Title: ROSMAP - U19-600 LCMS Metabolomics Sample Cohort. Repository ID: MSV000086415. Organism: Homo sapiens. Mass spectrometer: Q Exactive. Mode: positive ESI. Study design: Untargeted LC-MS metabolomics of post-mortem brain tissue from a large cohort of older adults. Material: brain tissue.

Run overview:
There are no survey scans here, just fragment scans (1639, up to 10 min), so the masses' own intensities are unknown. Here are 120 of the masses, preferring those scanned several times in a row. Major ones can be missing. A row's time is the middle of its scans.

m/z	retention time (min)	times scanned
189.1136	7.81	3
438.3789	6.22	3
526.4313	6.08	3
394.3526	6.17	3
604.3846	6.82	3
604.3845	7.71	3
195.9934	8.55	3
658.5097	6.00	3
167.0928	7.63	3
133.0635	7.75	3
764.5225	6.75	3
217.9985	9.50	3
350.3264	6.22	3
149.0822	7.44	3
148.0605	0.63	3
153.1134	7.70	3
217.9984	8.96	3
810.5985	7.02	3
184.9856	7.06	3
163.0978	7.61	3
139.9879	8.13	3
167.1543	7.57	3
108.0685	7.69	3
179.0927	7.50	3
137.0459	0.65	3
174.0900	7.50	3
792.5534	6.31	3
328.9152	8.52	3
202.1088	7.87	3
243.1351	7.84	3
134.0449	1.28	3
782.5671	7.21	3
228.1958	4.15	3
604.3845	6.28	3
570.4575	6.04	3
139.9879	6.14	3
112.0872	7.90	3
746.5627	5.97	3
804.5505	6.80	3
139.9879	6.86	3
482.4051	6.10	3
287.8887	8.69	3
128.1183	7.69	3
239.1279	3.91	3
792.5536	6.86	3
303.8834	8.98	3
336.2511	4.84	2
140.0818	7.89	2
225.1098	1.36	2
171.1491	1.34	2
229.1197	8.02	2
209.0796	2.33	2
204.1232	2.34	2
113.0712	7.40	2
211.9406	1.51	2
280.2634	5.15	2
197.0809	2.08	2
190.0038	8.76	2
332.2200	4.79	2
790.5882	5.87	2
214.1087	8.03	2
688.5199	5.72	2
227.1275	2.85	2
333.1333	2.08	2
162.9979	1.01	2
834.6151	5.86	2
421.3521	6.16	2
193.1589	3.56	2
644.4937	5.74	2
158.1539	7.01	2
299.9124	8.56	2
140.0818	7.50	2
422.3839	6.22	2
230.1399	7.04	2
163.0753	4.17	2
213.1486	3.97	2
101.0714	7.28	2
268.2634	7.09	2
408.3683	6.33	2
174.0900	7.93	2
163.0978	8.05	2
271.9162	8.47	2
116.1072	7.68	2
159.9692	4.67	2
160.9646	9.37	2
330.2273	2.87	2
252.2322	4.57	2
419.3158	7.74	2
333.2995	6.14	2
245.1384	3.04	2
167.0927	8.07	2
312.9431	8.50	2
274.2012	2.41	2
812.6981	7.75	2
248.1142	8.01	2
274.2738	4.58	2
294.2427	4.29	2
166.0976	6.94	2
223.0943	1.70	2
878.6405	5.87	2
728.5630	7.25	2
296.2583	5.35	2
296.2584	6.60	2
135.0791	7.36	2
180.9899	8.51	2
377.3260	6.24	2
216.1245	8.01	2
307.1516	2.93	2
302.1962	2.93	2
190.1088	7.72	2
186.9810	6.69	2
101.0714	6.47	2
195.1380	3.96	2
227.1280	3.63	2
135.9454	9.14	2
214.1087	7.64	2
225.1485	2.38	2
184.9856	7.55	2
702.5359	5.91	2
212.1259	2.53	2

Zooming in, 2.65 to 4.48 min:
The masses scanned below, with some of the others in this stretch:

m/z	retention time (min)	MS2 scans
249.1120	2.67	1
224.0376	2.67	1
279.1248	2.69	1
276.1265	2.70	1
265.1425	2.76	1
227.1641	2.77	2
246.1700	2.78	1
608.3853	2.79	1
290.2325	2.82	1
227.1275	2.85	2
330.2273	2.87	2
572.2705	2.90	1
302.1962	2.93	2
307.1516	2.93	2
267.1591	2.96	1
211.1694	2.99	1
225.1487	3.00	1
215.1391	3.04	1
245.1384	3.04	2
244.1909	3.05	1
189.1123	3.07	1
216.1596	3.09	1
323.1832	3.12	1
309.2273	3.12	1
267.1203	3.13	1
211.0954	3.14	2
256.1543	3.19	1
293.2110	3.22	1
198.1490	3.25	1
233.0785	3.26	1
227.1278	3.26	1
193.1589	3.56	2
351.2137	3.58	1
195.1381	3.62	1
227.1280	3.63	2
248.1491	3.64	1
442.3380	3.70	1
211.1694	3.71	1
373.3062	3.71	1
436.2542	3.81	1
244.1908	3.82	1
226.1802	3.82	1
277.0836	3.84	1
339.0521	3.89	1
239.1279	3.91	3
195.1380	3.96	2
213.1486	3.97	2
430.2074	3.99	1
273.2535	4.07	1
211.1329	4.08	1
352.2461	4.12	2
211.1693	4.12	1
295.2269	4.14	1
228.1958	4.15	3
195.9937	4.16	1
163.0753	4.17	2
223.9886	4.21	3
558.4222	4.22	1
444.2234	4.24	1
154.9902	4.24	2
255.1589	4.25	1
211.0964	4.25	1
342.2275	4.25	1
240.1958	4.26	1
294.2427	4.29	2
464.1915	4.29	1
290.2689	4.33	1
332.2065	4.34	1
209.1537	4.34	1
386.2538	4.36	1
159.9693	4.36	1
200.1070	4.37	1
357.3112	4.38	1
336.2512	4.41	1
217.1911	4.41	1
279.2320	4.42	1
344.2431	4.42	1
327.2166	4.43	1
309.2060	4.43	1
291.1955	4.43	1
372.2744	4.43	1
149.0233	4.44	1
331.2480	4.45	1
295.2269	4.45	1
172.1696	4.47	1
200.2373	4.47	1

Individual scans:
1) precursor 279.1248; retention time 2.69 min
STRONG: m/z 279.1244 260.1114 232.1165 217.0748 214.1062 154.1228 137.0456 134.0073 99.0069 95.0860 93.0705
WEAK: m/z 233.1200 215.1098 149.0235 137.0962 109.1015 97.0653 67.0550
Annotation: Losses from the precursor: CH2O2 to 233.1200. By mass alone: 137.0962 C9H13O+, 109.1015 C8H13+, 97.0653 C6H9O+, 95.0860 C7H11+, 93.0705 C7H9+.

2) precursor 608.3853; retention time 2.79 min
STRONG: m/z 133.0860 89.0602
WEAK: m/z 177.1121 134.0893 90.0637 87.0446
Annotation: [M+NH4]+ of C26H54O14. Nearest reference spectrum HO-PEG13-OH, OCCOCCOCCOCCOCCOCCOCCOCCOCCOCCOCCOCCOCCO; the fit is partial, so an isomer is as likely.
Fragment ions: 87.0446 C4H7O2+; 89.0602 C4H9O2+; 133.0860 C6H13O3+; 177.1121 C8H17O4+

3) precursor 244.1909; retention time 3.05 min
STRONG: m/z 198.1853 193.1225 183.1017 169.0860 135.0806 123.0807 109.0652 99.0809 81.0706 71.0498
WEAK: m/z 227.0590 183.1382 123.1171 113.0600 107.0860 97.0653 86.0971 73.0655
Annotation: Ion formula C13H26NO3+; adduct and structure open.
Fragment ions: 71.0498 C4H7O+ (loss of C9H19NO2); 73.0655 C4H9O+ (loss of C9H17NO2); 81.0706 C6H9+ (loss of C7H17NO3); 86.0971 C5H12N+ (loss of C8H14O3); 97.0653 C6H9O+ (loss of C7H17NO2); 99.0809 C6H11O+ (loss of C7H15NO2); 107.0860 C8H11+; 109.0652 C7H9O+; 113.0600 C6H9O2+ (loss of C7H17NO); 123.0807 C8H11O+; 123.1171 C9H15+ (loss of C4H11NO3); 183.1382 C11H19O2+ (loss of C2H7NO); 198.1853 C12H24NO+ (loss of CH2O2)

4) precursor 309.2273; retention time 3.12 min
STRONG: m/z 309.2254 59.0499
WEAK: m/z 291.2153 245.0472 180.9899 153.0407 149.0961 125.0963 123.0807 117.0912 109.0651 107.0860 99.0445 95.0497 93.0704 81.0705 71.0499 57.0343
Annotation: Ion C15H33O6+, likely [M+H]+ of C15H32O6; structure open. Likely class: Organooxygen compounds.
Fragment ions: 57.0343 C3H5O+; 59.0499 C3H7O+; 71.0499 C4H7O+; 81.0705 C6H9+; 93.0704 C7H9+; 95.0497 C6H7O+; 99.0445 C5H7O2+; 107.0860 C8H11+; 109.0651 C7H9O+; 117.0912 C6H13O2+ (loss of C9H20O4); 123.0807 C8H11O+; 125.0963 C8H13O+; 149.0961 C10H13O+; 153.0407 C4H9O6+ (loss of C11H24); 309.2254 C15H33O6+ (precursor)
Ranked candidates for C15H32O6 [M+H]+: PPG (5), CC(O)COC(C)COC(C)COC(C)COC(C)CO: 12%; other: 88%

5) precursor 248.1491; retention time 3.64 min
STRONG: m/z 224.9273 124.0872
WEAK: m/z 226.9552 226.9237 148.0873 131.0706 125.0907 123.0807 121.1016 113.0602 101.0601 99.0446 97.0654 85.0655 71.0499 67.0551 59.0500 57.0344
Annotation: Best ion formula, uncertain: C11H22NO5+. This spectrum alone may not be enough to confirm it.

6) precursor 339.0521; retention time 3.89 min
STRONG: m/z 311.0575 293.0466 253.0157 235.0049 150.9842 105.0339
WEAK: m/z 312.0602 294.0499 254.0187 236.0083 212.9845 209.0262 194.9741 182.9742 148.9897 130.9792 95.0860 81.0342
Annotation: Probably not a sample metabolite as such: iron adduct ion, FeC14H19O6+.

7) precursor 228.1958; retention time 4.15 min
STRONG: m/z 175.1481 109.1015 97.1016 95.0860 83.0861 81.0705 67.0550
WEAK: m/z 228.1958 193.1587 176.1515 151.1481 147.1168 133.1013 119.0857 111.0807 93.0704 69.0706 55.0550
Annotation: Ion formula C13H26NO2+; adduct and structure open.
Fragment ions: 55.0550 C4H7+ (loss of C9H19NO2); 67.0550 C5H7+ (loss of C8H19NO2); 69.0706 C5H9+ (loss of C8H17NO2); 81.0705 C6H9+ (loss of C7H17NO2); 83.0861 C6H11+ (loss of C7H15NO2); 93.0704 C7H9+; 95.0860 C7H11+ (loss of C6H15NO2); 97.1016 C7H13+ (loss of C6H13NO2); 109.1015 C8H13+ (loss of C5H13NO2); 111.0807 C7H11O+ (loss of C6H15NO); 119.0857 C9H11+; 133.1013 C10H13+; 147.1168 C11H15+; 151.1481 C11H19+ (loss of C2H7NO2); 175.1481 C13H19+ (loss of 2 H2O + NH3); 193.1587 C13H21O+ (loss of H2O + NH3); 228.1958 C13H26NO2+ (precursor)

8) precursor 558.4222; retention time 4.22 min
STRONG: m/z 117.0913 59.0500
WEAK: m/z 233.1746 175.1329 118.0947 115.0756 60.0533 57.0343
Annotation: Best structure, with high confidence: PPG (9), CC(O)COC(C)COC(C)COC(C)COC(C)COC(C)COC(C)COC(C)COC(C)CO (C27H56O10, [M+NH4]+).
Fragment ions: 57.0343 C3H5O+; 59.0500 C3H7O+; 115.0756 C6H11O2+; 117.0913 C6H13O2+; 175.1329 C9H19O3+
Ranked candidates for C27H56O10 [M+NH4]+: PPG (9), CC(O)COC(C)COC(C)COC(C)COC(C)COC(C)COC(C)COC(C)COC(C)CO: 97%; other: 3%

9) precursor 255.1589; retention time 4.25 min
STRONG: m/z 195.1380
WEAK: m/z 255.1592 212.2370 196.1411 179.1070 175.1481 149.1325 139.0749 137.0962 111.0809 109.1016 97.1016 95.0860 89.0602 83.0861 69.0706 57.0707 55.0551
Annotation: Ion C14H23O4+, likely [M+H]+ of C14H22O4; structure open.
Fragment ions: 55.0551 C4H7+; 57.0707 C4H9+ (loss of C10H14O4); 69.0706 C5H9+ (loss of C9H14O4); 83.0861 C6H11+ (loss of C8H12O4); 95.0860 C7H11+ (loss of C7H12O4); 97.1016 C7H13+ (loss of C7H10O4); 109.1016 C8H13+ (loss of C6H10O4); 111.0809 C7H11O+ (loss of C7H12O3); 137.0962 C9H13O+ (loss of C5H10O3); 139.0749 C8H11O2+ (loss of C6H12O2); 149.1325 C11H17+ (loss of C3H6O4); 175.1481 C13H19+ (loss of CH4O4); 179.1070 C11H15O2+ (loss of C3H8O2); 195.1380 C12H19O2+ (loss of C2H4O2); 255.1592 C14H23O4+ (precursor)

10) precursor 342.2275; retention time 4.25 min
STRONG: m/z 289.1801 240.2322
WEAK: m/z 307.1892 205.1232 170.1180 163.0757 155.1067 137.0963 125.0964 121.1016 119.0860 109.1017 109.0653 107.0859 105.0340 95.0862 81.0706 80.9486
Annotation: Best ion formula, uncertain: C18H32NO5+.
Fragment ions: 81.0706 C6H9+; 95.0862 C7H11+; 105.0340 C7H5O+; 107.0859 C8H11+; 109.0653 C7H9O+; 109.1017 C8H13+; 119.0860 C9H11+; 121.1016 C9H13+; 125.0964 C8H13O+; 137.0963 C9H13O+; 155.1067 C9H15O2+ (loss of C9H17NO3); 163.0757 C10H11O2+; 170.1180 C9H16NO2+ (loss of C9H16O3); 240.2322 C15H30NO+ (loss of C3H2O4); 289.1801 C18H25O3+ (loss of 2 H2O + NH3)

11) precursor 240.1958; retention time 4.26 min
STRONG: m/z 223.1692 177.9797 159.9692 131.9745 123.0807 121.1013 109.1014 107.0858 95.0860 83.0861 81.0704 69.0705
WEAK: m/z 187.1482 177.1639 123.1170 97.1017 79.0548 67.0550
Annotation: Ion formula C14H26NO2+; adduct and structure open.
Fragment ions: 67.0550 C5H7+ (loss of C9H19NO2); 69.0705 C5H9+ (loss of C9H17NO2); 79.0548 C6H7+ (loss of C8H19NO2); 81.0704 C6H9+ (loss of C8H17NO2); 83.0861 C6H11+ (loss of C8H15NO2); 95.0860 C7H11+ (loss of C7H15NO2); 97.1017 C7H13+ (loss of C7H13NO2); 107.0858 C8H11+ (loss of C6H15NO2); 109.1014 C8H13+ (loss of C6H13NO2); 121.1013 C9H13+ (loss of C5H13NO2); 123.0807 C8H11O+ (loss of C6H15NO); 123.1170 C9H15+ (loss of C5H11NO2); 177.1639 C13H21+ (loss of CH5NO2); 187.1482 C14H19+ (loss of 2 H2O + NH3); 223.1692 C14H23O2+ (loss of NH3)

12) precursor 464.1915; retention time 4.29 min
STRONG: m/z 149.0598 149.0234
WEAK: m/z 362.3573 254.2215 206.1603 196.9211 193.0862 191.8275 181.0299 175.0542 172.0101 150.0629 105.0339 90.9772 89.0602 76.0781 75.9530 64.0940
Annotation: Ion C23H30NO9+, likely [M+NH4]+ of C23H26O9; structure open.
Fragment ions: 89.0602 C4H9O2+; 105.0339 C7H5O+; 149.0234 C8H5O3+; 149.0598 C9H9O2+; 172.0101 C2H6NO8+; 193.0862 C11H13O3+
Ranked candidates for C23H26O9 [M+NH4]+: O=C(OCCOCCOC(=O)c1ccccc1C(=O)OCCOCCO)c1ccccc1 (in silico): 23%; other: 77%

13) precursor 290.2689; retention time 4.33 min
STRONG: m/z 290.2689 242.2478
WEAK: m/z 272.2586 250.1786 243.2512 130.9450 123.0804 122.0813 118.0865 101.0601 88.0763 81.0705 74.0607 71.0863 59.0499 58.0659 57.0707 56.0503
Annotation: Ion C16H36NO3+, likely [M+H]+ of C16H35NO3; structure open.
Fragment ions: 56.0503 C3H6N+; 57.0707 C4H9+; 58.0659 C3H8N+; 59.0499 C3H7O+; 71.0863 C5H11+; 74.0607 C3H8NO+; 81.0705 C6H9+; 88.0763 C4H10NO+; 101.0601 C5H9O2+; 118.0865 C5H12NO2+ (loss of C11H24O); 122.0813 C4H12NO3+ (loss of C12H24); 123.0804 C8H11O+; 242.2478 C15H32NO+ (loss of CH4O2); 272.2586 C16H34NO2+ (loss of H2O); 290.2689 C16H36NO3+ (precursor)
Ranked candidates for C16H35NO3 [M+H]+: N,N-bis(2-hydroxyethyl)dodecan-1-amine oxide, CCCCCCCCCCCC[N+]([O-])(CCO)CCO: 49%; other: 51%

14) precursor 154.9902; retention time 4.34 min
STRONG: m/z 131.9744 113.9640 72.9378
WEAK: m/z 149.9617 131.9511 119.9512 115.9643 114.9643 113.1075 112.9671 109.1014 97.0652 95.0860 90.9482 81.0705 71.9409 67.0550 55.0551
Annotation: Likely inorganic or metal-containing ion.

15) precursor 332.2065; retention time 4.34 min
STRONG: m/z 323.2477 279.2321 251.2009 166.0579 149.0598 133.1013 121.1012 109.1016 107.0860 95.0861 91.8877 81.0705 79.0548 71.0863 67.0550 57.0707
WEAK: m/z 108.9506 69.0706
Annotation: By mass alone: 121.1012 C9H13+, 109.1016 C8H13+, 107.0860 C8H11+, 95.0861 C7H11+, 81.0705 C6H9+, 79.0548 C6H7+.

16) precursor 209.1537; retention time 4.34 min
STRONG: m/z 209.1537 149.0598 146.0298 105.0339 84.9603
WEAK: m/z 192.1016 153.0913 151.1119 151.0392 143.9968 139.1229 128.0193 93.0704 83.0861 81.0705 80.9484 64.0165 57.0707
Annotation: Best ion formula, uncertain: C13H21O2+. Much of the strong signal is not assigned to this ion.

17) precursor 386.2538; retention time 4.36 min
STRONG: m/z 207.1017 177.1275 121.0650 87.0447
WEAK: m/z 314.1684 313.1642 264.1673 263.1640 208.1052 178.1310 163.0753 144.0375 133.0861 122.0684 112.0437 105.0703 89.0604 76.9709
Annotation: Likely Cc1cc(CCC(=O)OCCOCCOCCO)cc(C(C)(C)C)c1O (C20H32O6, [M+NH4]+).
Fragment ions: 87.0447 C4H7O2+; 89.0604 C4H9O2+ (piece *CCOCCO); 105.0703 C8H9+; 121.0650 C8H9O+; 133.0861 C6H13O3+ (piece *CCOCCOCCO); 163.0753 C10H11O2+; 177.1275 C12H17O+ (piece *Cc1cc(C)c(O)c(C(C)(C)C)c1); 207.1017 C12H15O3+
Ranked candidates for C20H32O6 [M+NH4]+: Cc1cc(CCC(=O)OCCOCCOCCO)cc(C(C)(C)C)c1O: 79%; other: 21%

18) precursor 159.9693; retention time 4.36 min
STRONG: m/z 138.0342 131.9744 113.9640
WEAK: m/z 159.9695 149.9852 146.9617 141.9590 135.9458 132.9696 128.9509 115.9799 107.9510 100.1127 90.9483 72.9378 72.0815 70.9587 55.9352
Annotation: Likely inorganic or metal-containing ion.

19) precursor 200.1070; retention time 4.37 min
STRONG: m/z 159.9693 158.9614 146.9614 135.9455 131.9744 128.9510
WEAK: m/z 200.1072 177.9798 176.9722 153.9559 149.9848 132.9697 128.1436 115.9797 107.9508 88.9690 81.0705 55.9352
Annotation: Best ion formula, uncertain: C13H14NO+. This spectrum alone may not be enough to confirm it. Much of the strong signal is not assigned to this ion.

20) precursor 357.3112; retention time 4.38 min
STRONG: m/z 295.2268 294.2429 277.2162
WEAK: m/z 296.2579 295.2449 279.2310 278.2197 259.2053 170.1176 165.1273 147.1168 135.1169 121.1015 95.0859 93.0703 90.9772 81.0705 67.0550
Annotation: Best ion formula, uncertain: C20H41N2O3+. This spectrum alone may not be enough to confirm it.

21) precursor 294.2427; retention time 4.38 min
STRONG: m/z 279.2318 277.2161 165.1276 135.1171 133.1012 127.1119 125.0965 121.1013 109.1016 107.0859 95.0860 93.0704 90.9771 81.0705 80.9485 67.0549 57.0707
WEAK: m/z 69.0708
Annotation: Best ion formula, uncertain: C18H32NO2+.
Fragment ions: 57.0707 C4H9+; 67.0549 C5H7+; 69.0708 C5H9+; 81.0705 C6H9+; 93.0704 C7H9+; 95.0860 C7H11+ (loss of C11H21NO2); 107.0859 C8H11+ (loss of C10H21NO2); 109.1016 C8H13+ (loss of C10H19NO2); 121.1013 C9H13+ (loss of C9H19NO2); 125.0965 C8H13O+ (loss of C10H19NO); 127.1119 C8H15O+ (loss of C10H17NO); 133.1012 C10H13+ (loss of C8H19NO2); 135.1171 C10H15+ (loss of C8H17NO2); 165.1276 C11H17O+ (loss of C7H15NO); 277.2161 C18H29O2+ (loss of NH3)

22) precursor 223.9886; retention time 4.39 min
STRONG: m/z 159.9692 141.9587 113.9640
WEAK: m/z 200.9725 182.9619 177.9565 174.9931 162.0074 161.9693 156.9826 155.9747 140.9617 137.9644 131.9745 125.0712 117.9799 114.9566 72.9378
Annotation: Likely inorganic or metal-containing ion.

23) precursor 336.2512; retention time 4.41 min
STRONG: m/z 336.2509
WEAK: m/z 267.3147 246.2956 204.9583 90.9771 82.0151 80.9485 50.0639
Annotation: Ion formula C18H35NNaO3+; adduct and structure open. A better scan would help confirm this.

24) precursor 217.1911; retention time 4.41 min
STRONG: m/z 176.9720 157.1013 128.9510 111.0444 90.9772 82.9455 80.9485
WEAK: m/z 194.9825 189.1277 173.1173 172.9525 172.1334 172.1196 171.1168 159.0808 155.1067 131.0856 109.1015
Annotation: Best ion formula, uncertain: C11H25N2O2+. This ion alone may not settle the call. Much of the strong signal is not assigned to this ion.

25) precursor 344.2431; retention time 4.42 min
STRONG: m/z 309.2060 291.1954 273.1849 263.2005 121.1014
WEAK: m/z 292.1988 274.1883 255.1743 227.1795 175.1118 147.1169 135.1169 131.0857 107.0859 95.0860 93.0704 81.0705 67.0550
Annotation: Ion C18H34NO5+, likely [M+NH4]+ of C18H30O5; structure open.
Fragment ions: 67.0550 C5H7+; 81.0705 C6H9+; 93.0704 C7H9+; 95.0860 C7H11+; 107.0859 C8H11+; 121.1014 C9H13+; 131.0857 C10H11+; 135.1169 C10H15+; 147.1169 C11H15+; 175.1118 C12H15O+; 227.1795 C17H23+; 255.1743 C18H23O+; 263.2005 C17H27O2+; 273.1849 C18H25O2+; 291.1954 C18H27O3+ (loss of 2 H2O + NH3); 309.2060 C18H29O4+ (loss of H2O + NH3)

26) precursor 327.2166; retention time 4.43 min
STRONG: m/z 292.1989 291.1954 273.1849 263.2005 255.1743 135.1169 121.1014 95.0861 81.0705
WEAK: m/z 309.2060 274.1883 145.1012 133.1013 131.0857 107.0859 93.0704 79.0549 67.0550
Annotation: Appears at about the same time as scan 25, and the two masses fit one molecule, C18H30O5, as [M+NH4]+ there and [M+H]+ here. So this ion is probably C18H31O5+.
Fragment ions: 67.0550 C5H7+; 79.0549 C6H7+; 81.0705 C6H9+; 93.0704 C7H9+; 95.0861 C7H11+; 107.0859 C8H11+; 121.1014 C9H13+; 131.0857 C10H11+; 133.1013 C10H13+ (loss of C8H18O5); 135.1169 C10H15+ (loss of C8H16O5); 145.1012 C11H13+; 255.1743 C18H23O+; 273.1849 C18H25O2+ (loss of 3 H2O); 291.1954 C18H27O3+ (loss of 2 H2O); 309.2060 C18H29O4+ (loss of H2O)

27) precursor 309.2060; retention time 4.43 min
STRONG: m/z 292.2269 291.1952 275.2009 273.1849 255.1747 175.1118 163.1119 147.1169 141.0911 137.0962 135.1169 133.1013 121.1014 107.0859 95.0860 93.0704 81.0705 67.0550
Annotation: Appears at about the same time as scan 25, and together they fit one molecule, C18H30O5, as [M+NH4]+ there and [M+H-H2O]+ here. That would make the ion C18H29O4+.
Fragment ions: 67.0550 C5H7+; 81.0705 C6H9+; 93.0704 C7H9+; 95.0860 C7H11+; 107.0859 C8H11+; 121.1014 C9H13+ (loss of C9H16O4); 133.1013 C10H13+ (loss of C8H16O4); 135.1169 C10H15+ (loss of C8H14O4); 137.0962 C9H13O+ (loss of C9H16O3); 141.0911 C8H13O2+ (loss of C10H16O2); 147.1169 C11H15+ (loss of C7H14O4); 163.1119 C11H15O+ (loss of C7H14O3); 175.1118 C12H15O+ (loss of C6H14O3); 255.1747 C18H23O+ (loss of 3 H2O); 273.1849 C18H25O2+ (loss of 2 H2O)

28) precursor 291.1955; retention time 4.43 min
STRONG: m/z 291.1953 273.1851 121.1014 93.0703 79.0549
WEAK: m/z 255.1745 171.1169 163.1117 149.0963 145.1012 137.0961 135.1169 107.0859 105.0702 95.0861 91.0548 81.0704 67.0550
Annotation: Elutes with scan 25, and together they fit one molecule, C18H30O5, as [M+NH4]+ there and [M+H-2H2O]+ here. The ion is then C18H27O3+.
Fragment ions: 67.0550 C5H7+; 79.0549 C6H7+; 81.0704 C6H9+; 91.0548 C7H7+; 93.0703 C7H9+ (loss of C11H18O3); 95.0861 C7H11+ (loss of C11H16O3); 105.0702 C8H9+ (loss of C10H18O3); 107.0859 C8H11+ (loss of C10H16O3); 121.1014 C9H13+ (loss of C9H14O3); 135.1169 C10H15+ (loss of C8H12O3); 137.0961 C9H13O+ (loss of C9H14O2); 145.1012 C11H13+ (loss of C7H14O3); 149.0963 C10H13O+ (loss of C8H14O2); 163.1117 C11H15O+ (loss of C7H12O2); 171.1169 C13H15+ (loss of C5H12O3); 273.1851 C18H25O2+ (loss of H2O); 291.1953 C18H27O3+ (precursor)

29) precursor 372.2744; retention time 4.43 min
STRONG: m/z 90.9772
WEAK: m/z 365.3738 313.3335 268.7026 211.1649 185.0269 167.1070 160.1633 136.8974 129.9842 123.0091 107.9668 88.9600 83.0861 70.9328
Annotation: Best ion formula, uncertain: C20H38NO5+. A better scan would help confirm this. Much of the strong signal is not assigned to this ion.

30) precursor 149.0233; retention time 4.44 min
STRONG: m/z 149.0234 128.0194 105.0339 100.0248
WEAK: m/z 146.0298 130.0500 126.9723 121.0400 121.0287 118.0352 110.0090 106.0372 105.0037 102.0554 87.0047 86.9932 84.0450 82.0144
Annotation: Ion formula C8H5O3+; adduct and structure open.

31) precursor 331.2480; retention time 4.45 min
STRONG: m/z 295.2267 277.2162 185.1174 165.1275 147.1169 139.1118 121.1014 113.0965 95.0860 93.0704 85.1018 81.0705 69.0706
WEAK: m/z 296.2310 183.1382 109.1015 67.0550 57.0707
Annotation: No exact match. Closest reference: FA 18:1;O2 ([M+H]+ 315.2530), shifted by +15.9949 (+O). Likely C18H34O5, observed as [M+H]+. Reads as an extra oxygen (hydroxylated or oxidized form). The link is tentative.
Fragment ions: 57.0707 C4H9+; 67.0550 C5H7+; 69.0706 C5H9+; 81.0705 C6H9+; 85.1018 C6H13+; 93.0704 C7H9+; 95.0860 C7H11+; 109.1015 C8H13+; 113.0965 C7H13O+; 121.1014 C9H13+; 139.1118 C9H15O+ (loss of C9H20O4); 147.1169 C11H15+; 165.1275 C11H17O+; 183.1382 C11H19O2+ (loss of C7H16O3); 277.2162 C18H29O2+ (loss of 3 H2O); 295.2267 C18H31O3+ (loss of 2 H2O)

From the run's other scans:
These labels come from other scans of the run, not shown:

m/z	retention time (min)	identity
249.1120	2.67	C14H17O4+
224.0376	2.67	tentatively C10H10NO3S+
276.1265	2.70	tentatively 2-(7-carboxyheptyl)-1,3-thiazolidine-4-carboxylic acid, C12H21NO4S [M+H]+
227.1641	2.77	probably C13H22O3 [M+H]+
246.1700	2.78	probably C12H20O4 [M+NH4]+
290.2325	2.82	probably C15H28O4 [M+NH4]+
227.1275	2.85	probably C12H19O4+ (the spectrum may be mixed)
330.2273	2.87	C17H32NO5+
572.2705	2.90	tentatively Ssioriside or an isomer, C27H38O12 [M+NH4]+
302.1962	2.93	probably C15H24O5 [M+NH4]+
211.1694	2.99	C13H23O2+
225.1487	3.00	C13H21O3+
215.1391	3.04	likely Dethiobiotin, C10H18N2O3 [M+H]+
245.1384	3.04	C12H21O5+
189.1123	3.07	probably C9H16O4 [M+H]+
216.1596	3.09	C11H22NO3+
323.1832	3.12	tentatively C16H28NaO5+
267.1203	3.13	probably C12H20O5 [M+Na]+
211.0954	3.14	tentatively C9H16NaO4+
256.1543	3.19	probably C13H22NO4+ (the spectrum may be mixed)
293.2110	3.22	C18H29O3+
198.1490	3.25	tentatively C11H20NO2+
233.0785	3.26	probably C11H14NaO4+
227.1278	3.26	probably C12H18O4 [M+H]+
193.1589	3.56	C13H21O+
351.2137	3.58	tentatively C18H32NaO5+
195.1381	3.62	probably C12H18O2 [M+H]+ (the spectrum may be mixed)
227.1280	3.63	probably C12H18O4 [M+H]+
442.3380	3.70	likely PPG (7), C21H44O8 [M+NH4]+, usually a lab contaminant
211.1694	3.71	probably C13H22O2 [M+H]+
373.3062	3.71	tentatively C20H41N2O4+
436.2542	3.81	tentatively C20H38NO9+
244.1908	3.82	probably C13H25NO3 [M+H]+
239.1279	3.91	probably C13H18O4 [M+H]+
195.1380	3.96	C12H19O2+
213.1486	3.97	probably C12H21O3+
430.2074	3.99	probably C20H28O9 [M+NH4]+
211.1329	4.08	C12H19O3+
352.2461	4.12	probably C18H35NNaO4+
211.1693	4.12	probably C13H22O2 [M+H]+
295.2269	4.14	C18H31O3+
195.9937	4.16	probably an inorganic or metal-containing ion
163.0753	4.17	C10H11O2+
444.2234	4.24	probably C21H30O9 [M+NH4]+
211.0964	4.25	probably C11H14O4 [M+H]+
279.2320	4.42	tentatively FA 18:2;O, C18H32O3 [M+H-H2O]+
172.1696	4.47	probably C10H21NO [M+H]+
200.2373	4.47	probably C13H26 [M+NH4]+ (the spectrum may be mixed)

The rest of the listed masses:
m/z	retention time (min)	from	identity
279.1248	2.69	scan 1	unlabelled
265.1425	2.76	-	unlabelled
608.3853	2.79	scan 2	tentatively HO-PEG13-OH or an isomer, C26H54O14 [M+NH4]+, usually a lab contaminant
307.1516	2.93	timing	probably [M+Na]+ of the molecule that gives 302.1962 (C15H24O5)
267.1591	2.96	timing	probably [M+H-H2O]+ of the molecule that gives 302.1962 (C15H24O5)
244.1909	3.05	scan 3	C13H26NO3+
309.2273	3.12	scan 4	probably C15H32O6 [M+H]+
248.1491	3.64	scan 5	tentatively C11H22NO5+
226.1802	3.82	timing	probably [M+H-H2O]+ of the molecule that gives 244.1908 (C13H25NO3)
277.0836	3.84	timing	probably [M+K]+ of the molecule that gives 239.1279 (C13H18O4)
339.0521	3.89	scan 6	probably an iron adduct ion
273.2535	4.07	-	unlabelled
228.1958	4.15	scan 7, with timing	probably [M+NH4]+ of the molecule that gives 211.1693 (C13H22O2)
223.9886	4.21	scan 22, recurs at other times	probably an inorganic or metal-containing ion (perhaps background, or a peak's tail)
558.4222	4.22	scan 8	PPG (9), C27H56O10 [M+NH4]+, usually a lab contaminant
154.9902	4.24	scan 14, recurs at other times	probably an inorganic or metal-containing ion (perhaps background, or a peak's tail)
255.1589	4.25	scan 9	probably C14H22O4 [M+H]+
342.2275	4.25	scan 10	tentatively C18H32NO5+
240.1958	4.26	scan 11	C14H26NO2+
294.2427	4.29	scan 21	tentatively C18H32NO2+
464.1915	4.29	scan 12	probably C23H26O9 [M+NH4]+
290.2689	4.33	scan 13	probably C16H35NO3 [M+H]+
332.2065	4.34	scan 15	unlabelled
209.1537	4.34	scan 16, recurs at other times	tentatively C13H21O2+ (the spectrum may be mixed) (perhaps background, or a peak's tail)
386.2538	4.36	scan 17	likely Cc1cc(CCC(=O)OCCOCCOCCO)cc(C(C)(C)C)c1O, C20H32O6 [M+NH4]+, usually a lab contaminant
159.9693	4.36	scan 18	probably an inorganic or metal-containing ion
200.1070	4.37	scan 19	tentatively C13H14NO+ (the spectrum may be mixed)
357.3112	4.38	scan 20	tentatively C20H41N2O3+
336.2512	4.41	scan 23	probably C18H35NNaO3+
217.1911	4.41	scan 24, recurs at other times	tentatively C11H25N2O2+ (the spectrum may be mixed) (perhaps background, or a peak's tail)
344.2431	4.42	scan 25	probably C18H30O5 [M+NH4]+
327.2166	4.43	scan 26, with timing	probably [M+H]+ of the molecule that gives 344.2431 (C18H30O5)
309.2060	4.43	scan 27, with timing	probably [M+H-H2O]+ of the molecule that gives 344.2431 (C18H30O5)
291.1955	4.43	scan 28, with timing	probably [M+H-2H2O]+ of the molecule that gives 344.2431 (C18H30O5)
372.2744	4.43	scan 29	tentatively C20H38NO5+ (the spectrum may be mixed)
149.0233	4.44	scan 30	probably C8H5O3+
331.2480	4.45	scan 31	probably C18H34O5 [M+H]+
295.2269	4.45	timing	probably [M+H-2H2O]+ of the molecule that gives 331.2480 (C18H34O5)

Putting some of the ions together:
- At 2.93 min, 3 masses probably come from one molecule, C15H24O5: 302.1962 [M+NH4]+, 307.1516 [M+Na]+ and 267.1591 [M+H-H2O]+.
- At 3.82 min, 2 masses probably come from one molecule, C13H25NO3: 244.1908 [M+H]+ and 226.1802 [M+H-H2O]+.
- At 3.91 min, 2 masses probably come from one molecule, C13H18O4: 239.1279 [M+H]+ and 277.0836 [M+K]+.
- At 4.12 min, 2 masses probably come from one molecule, C13H22O2: 211.1693 [M+H]+ and 228.1958 [M+NH4]+.
- At 4.42 min, 4 masses probably come from one molecule, C18H30O5: 344.2431 [M+NH4]+, 327.2166 [M+H]+, 309.2060 [M+H-H2O]+ and 291.1955 [M+H-2H2O]+.
- At 4.45 min, 2 masses probably come from one molecule, C18H34O5: 331.2480 [M+H]+ and 295.2269 [M+H-2H2O]+.